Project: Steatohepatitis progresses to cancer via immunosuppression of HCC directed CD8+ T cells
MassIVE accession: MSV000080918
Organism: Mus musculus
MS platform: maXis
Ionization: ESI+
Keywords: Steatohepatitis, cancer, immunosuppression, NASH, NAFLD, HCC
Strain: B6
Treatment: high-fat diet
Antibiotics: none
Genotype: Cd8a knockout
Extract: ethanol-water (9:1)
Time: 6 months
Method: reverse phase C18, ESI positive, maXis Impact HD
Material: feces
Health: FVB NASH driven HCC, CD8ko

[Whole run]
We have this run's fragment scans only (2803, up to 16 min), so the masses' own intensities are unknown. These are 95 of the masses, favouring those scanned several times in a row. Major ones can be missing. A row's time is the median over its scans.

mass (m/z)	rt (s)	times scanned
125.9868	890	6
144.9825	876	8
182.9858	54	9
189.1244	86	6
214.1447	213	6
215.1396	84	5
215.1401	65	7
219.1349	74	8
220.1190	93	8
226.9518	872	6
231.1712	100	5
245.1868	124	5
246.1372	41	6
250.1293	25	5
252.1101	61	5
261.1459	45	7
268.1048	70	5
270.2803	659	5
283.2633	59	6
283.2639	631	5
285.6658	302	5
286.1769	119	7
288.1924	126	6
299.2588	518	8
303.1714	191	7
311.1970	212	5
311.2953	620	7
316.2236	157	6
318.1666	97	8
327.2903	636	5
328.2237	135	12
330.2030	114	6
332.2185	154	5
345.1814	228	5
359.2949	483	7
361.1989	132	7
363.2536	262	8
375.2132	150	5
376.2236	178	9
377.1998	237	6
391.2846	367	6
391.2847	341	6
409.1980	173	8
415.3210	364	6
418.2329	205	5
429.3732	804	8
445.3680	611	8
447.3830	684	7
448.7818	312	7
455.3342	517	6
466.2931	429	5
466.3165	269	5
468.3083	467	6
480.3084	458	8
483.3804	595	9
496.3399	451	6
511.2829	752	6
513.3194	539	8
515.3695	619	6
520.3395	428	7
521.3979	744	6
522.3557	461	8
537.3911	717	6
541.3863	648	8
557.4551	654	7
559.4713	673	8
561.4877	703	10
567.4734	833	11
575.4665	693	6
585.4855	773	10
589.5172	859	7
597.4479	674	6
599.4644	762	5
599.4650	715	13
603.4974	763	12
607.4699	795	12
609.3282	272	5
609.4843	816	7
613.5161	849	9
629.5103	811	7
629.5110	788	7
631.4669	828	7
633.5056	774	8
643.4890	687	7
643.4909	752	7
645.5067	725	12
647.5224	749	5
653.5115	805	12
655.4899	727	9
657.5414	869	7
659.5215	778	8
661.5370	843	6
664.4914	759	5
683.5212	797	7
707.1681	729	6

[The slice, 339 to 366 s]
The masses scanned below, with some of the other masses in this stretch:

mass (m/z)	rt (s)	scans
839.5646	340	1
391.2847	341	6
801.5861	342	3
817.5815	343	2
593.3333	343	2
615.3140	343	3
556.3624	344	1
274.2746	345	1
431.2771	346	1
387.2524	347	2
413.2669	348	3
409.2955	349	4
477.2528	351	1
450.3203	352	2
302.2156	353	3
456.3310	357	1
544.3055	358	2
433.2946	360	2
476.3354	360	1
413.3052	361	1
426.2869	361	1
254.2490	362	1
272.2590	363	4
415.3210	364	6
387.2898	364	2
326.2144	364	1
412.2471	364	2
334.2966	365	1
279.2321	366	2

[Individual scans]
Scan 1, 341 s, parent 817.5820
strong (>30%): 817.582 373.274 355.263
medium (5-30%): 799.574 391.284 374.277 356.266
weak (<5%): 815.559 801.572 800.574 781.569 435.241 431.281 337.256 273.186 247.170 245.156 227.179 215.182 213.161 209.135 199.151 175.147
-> Composition C48H81O10+; not identified further. Estimated probability 1.00. Likely class: Steroids and steroid derivatives.
Peak formulas, by exact mass: 337.256: C24H33O+; 355.263: C24H35O2+; 373.274: C24H37O3+; 391.284: C24H39O4+; 799.574: C48H79O9+ (loss of H2O); 817.582: C48H81O10+ precursor

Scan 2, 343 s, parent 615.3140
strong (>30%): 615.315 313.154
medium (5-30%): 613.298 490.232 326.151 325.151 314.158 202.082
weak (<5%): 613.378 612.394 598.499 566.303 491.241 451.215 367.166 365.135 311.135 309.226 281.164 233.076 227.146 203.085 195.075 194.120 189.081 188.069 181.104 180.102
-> C33H44N4NaO6+; most likely C33H44N4O6 as [M+Na]+. No structure assigned. Estimated probability 0.90.
Peak formulas, by exact mass: 180.102: C10H14NO2+; 181.104: C14H13+; 194.120: C11H16NO2+; 615.315: C33H44N4NaO6+ precursor
Ranked candidates for C33H44N4O6 [M+Na]+: CCC1=C(C)C(Cc2[nH]c(Cc3[nH]c(CC4NC(=O)C(CC)=C4C)c(C)c3CCC(=O)O)c(CCC(=O)O)c2C)NC1=O (27%); Urobilinogen, CCC1=C(C)C(Cc2[nH]c(Cc3[nH]c(CC4NC(=O)C(C)=C4CC)c(C)c3CCC(=O)O)c(CCC(=O)O)c2C)NC1=O (26%); not listed (47%)

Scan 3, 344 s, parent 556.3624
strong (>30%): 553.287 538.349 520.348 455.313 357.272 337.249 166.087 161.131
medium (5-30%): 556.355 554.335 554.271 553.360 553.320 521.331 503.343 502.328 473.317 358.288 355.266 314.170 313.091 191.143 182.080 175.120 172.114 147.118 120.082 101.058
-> Composition C33H50NO6+; not identified further. This scan alone may not settle the call. Estimated probability 0.96.
Peak formulas, by exact mass: 120.082: C8H10N+; 147.118: C11H15+; 166.087: C9H12NO2+; 172.114: C12H14N+; 191.143: C13H19O+; 355.266: C24H35O2+; 520.348: C33H46NO4+ (loss of 2 H2O); 521.331: C33H45O5+ (loss of H2O + NH3)

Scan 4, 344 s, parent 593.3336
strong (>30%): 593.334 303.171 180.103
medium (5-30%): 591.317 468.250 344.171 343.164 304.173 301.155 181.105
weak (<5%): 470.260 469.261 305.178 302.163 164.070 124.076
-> Comes out with scan 2, and the two masses fit one molecule, C33H44N4O6, as [M+Na]+ there and [M+H]+ here. So this ion is probably C33H45N4O6+.
Peak formulas, by exact mass: 180.103: C10H14NO2+; 303.171: C17H23N2O3+; 468.250: C26H34N3O5+; 469.261: C28H37O6+; 593.334: C33H45N4O6+ precursor
Ranked candidates for C33H44N4O6 [M+H]+: Urobilinogen, CCC1=C(C)C(Cc2[nH]c(Cc3[nH]c(CC4NC(=O)C(C)=C4CC)c(C)c3CCC(=O)O)c(CCC(=O)O)c2C)NC1=O (47%); CCC1=C(C)C(Cc2[nH]c(Cc3[nH]c(CC4NC(=O)C(CC)=C4C)c(C)c3CCC(=O)O)c(CCC(=O)O)c2C)NC1=O (14%); not listed (39%)

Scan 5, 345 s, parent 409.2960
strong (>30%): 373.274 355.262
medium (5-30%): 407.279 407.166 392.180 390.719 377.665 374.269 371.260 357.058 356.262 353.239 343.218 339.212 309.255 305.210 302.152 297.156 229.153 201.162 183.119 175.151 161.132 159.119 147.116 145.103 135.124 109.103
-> Composition C24H41O5+; not identified further. Estimated probability 0.93. Likely class: Steroids and steroid derivatives.
Peak formulas, by exact mass: 145.103: C11H13+; 147.116: C11H15+; 159.119: C12H15+; 161.132: C12H17+; 183.119: C14H15+; 305.210: C19H29O3+; 355.262: C24H35O2+ (loss of 3 H2O); 373.274: C24H37O3+ (loss of 2 H2O)

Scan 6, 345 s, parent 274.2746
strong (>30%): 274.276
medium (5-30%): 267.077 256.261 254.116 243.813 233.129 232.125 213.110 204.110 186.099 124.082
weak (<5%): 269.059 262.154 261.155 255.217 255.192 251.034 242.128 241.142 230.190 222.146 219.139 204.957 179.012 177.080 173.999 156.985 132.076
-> Best ion formula, uncertain: C16H36NO2+.

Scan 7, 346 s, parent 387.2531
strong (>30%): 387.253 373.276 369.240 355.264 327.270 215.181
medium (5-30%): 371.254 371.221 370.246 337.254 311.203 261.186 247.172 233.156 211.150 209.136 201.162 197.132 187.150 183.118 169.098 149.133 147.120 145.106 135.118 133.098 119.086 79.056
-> Composition C24H35O4+; not identified further. Estimated probability 1.00.
Peak formulas, by exact mass: 79.056: C6H7+; 119.086: C9H11+; 135.118: C10H15+; 149.133: C11H17+; 183.118: C14H15+; 187.150: C14H19+; 197.132: C15H17+; 211.150: C16H19+; 215.181: C16H23+; 233.156: C15H21O2+; 247.172: C16H23O2+; 261.186: C17H25O2+; 311.203: C21H27O2+ (loss of C3H8O2); 369.240: C24H33O3+ (loss of H2O); 371.221: C23H31O4+ (loss of CH4); 387.253: C24H35O4+ precursor

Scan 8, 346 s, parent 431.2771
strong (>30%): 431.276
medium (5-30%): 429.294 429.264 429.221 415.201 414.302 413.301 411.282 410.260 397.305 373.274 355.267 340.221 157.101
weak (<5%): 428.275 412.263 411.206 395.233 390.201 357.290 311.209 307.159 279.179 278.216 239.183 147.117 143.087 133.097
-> Composition C24H40NaO5+; not identified further. This scan alone may not settle the call.

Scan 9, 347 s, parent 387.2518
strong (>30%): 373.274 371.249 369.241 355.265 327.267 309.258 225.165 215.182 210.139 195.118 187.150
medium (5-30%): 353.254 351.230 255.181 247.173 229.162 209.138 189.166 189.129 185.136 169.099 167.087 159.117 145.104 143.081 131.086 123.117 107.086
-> Composition C24H35O4+; not identified further. This scan alone may not settle the call. Estimated probability 0.91.
Peak formulas, by exact mass: 107.086: C8H11+; 123.117: C9H15+; 131.086: C10H11+; 159.117: C12H15+; 167.087: C13H11+; 187.150: C14H19+; 189.129: C13H17O+; 189.166: C14H21+; 195.118: C15H15+; 215.182: C16H23+; 225.165: C17H21+; 247.173: C16H23O2+; 309.258: C23H33+ (loss of CH2O4); 351.230: C24H31O2+ (loss of 2 H2O); 369.241: C24H33O3+ (loss of H2O)
Ranked candidates: Bufalin, CC12CCC(O)CC1CCC1C2CCC2(C)C(c3ccc(=O)oc3)CCC12O as [M+H]+ (17%); 3,12-Dioxo-5beta-chol-14-en-24-oic Acid, CC(CCC(=O)O)C1CC=C2C3CCC4CC(=O)CCC4(C)C3CC(=O)C21C as [M+H]+ (6%); 3,12-Dioxo-5beta-chol-8(14)-en-24-oic Acid, CC(CCC(=O)O)C1CCC2=C3CCC4CC(=O)CCC4(C)C3CC(=O)C21C as [M+H]+ (4%); 12alpha-hydroxy-3-oxochola-4,6-dien-24-oate, CC(CCC(=O)O)C1CCC2C3C=CC4=CC(=O)CCC4(C)C3CC(O)C12C as [M+H]+ (4%); CC(CCC(=O)O)C1CCC2C3C(O)CC4CC(O)CCC4(C)C3C(=O)C(O)C12C as [M+H-2H2O]+ (3%); not listed (66%)

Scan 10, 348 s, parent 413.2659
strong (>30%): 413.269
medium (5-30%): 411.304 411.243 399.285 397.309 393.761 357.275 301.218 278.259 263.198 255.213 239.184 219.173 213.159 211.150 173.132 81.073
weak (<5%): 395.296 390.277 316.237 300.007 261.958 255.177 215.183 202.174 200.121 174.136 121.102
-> Composition C24H38NaO4+; not identified further. This ion alone may not settle the call.

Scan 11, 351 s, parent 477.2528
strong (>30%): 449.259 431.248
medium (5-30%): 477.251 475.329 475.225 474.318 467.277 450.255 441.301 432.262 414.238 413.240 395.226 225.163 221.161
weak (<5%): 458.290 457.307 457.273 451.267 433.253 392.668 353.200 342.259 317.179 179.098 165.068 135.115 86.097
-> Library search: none. Ranked ion formulas (unconfirmed): C32H33N2O2+, score 0.22. Precursor loses CO to 449.259, CH2O2 to 431.248, CH2O2 + H2O to 413.240.

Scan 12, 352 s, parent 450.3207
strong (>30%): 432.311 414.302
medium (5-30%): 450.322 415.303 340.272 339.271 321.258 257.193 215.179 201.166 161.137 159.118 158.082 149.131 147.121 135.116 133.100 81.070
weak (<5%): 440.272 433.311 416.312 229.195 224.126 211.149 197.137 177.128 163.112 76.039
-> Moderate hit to Glycoursodeoxycholic acid, C1CC2C3C(O)CC4CC(O)CCC4(C)C3CCC2(C)C1C(C)CCC(=O)NCC(=O)O; C26H43NO5 as [M+H]+. The formula is firmer than the structure.
Peak formulas, by exact mass: 135.116: C10H15+; 158.082: C7H12NO3+; 163.112: C11H15O+; 177.128: C12H17O+; 201.166: C15H21+; 211.149: C16H19+; 215.179: C16H23+; 229.195: C17H25+; 257.193: C18H25O+; 321.258: C24H33+; 339.271: C24H35O+; 414.302: C26H40NO3+ (loss of 2 H2O); 432.311: C26H42NO4+ (loss of H2O); 450.322: C26H44NO5+ precursor

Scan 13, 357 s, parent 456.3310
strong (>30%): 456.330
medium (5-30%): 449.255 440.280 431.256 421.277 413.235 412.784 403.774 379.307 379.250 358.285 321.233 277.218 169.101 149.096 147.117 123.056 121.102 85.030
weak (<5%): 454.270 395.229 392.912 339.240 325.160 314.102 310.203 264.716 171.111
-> Best ion formula, uncertain: C25H46NO6+. This scan alone may not settle the call.

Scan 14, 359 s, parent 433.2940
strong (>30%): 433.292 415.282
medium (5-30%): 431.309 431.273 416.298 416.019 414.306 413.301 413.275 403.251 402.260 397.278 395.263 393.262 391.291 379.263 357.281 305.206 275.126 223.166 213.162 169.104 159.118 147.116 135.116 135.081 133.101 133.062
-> Best ion formula, uncertain: C26H41O5+. This ion alone may not settle the call.

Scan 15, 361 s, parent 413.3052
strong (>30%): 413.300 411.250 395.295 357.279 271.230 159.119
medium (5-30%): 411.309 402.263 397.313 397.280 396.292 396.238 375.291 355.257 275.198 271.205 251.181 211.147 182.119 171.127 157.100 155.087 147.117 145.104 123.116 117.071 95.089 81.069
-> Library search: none. Formula: undetermined. Precursor loses H2O to 395.295. Small ions: 117.071 C9H9+.

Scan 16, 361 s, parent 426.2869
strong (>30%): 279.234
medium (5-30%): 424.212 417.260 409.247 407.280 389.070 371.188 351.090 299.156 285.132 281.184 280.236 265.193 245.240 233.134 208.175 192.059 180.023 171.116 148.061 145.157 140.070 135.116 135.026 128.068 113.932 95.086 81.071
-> Best ion formula, uncertain: C23H40NO6+. This scan alone may not settle the call. Estimated probability 0.72.
Peak formulas, by exact mass: 81.071: C6H9+; 95.086: C7H11+; 135.116: C10H15+; 140.070: C7H10NO2+; 148.061: C5H10NO4+; 171.116: C13H15+; 233.134: C18H17+; 279.234: C18H31O2+; 285.132: C14H21O6+

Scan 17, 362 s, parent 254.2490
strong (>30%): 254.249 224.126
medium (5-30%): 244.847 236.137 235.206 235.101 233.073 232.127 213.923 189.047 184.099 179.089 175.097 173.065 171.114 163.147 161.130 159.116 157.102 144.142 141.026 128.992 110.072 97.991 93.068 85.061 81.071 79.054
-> Best ion formula, uncertain: C16H32NO+. This scan alone may not settle the call. Some main peaks are unassigned, so the spectrum may be mixed.

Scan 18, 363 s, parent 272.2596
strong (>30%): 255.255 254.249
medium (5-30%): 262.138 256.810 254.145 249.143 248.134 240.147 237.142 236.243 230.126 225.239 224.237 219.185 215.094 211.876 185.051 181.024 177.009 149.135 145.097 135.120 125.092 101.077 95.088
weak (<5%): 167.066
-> Composition C16H34NO2+; not identified further. Estimated probability 0.96.
Peak formulas, by exact mass: 224.237: C15H30N+ (loss of CH4O2); 254.249: C16H32NO+ (loss of H2O)

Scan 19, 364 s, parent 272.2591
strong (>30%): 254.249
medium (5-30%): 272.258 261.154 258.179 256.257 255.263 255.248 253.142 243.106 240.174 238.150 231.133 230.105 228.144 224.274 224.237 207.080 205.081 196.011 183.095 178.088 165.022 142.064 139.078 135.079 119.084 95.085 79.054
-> C16H34NO2+; most likely C16H33NO2 as [M+H]+. No structure assigned. Estimated probability 0.81.
Peak formulas, by exact mass: 79.054: C6H7+; 95.085: C7H11+; 224.237: C15H30N+ (loss of CH4O2); 254.249: C16H32NO+ (loss of H2O); 272.258: C16H34NO2+ precursor

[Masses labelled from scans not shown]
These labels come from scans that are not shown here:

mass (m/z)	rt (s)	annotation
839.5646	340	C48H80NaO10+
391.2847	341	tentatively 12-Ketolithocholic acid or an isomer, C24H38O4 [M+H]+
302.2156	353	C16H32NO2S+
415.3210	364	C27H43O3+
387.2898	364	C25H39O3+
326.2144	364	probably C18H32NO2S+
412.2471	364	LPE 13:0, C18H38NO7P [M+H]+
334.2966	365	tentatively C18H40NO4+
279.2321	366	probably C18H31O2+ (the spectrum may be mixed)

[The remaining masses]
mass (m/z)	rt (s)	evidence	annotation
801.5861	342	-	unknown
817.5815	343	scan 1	C48H81O10+
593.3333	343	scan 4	probably C33H44N4O6 [M+H]+
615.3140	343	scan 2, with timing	probably [M+Na]+ of the molecule that gives 593.3333 (C33H44N4O6)
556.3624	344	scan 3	probably C33H50NO6+
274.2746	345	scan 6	tentatively C16H36NO2+
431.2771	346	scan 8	probably C24H40NaO5+
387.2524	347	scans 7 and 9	C24H35O4+
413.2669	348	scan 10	probably C24H38NaO4+
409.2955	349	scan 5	C24H41O5+
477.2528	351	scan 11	unknown
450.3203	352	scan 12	tentatively Glycoursodeoxycholic acid or an isomer, C26H43NO5 [M+H]+
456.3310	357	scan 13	tentatively C25H46NO6+
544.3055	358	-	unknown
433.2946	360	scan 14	tentatively C26H41O5+
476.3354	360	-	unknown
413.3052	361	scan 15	unknown
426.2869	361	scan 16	tentatively C23H40NO6+
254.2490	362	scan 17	tentatively C16H32NO+ (the spectrum may be mixed)
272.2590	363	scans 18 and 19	probably C16H33NO2 [M+H]+

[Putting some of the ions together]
- At 343 s, 2 masses probably come from one molecule, C33H44N4O6: 593.3333 [M+H]+ and 615.3140 [M+Na]+.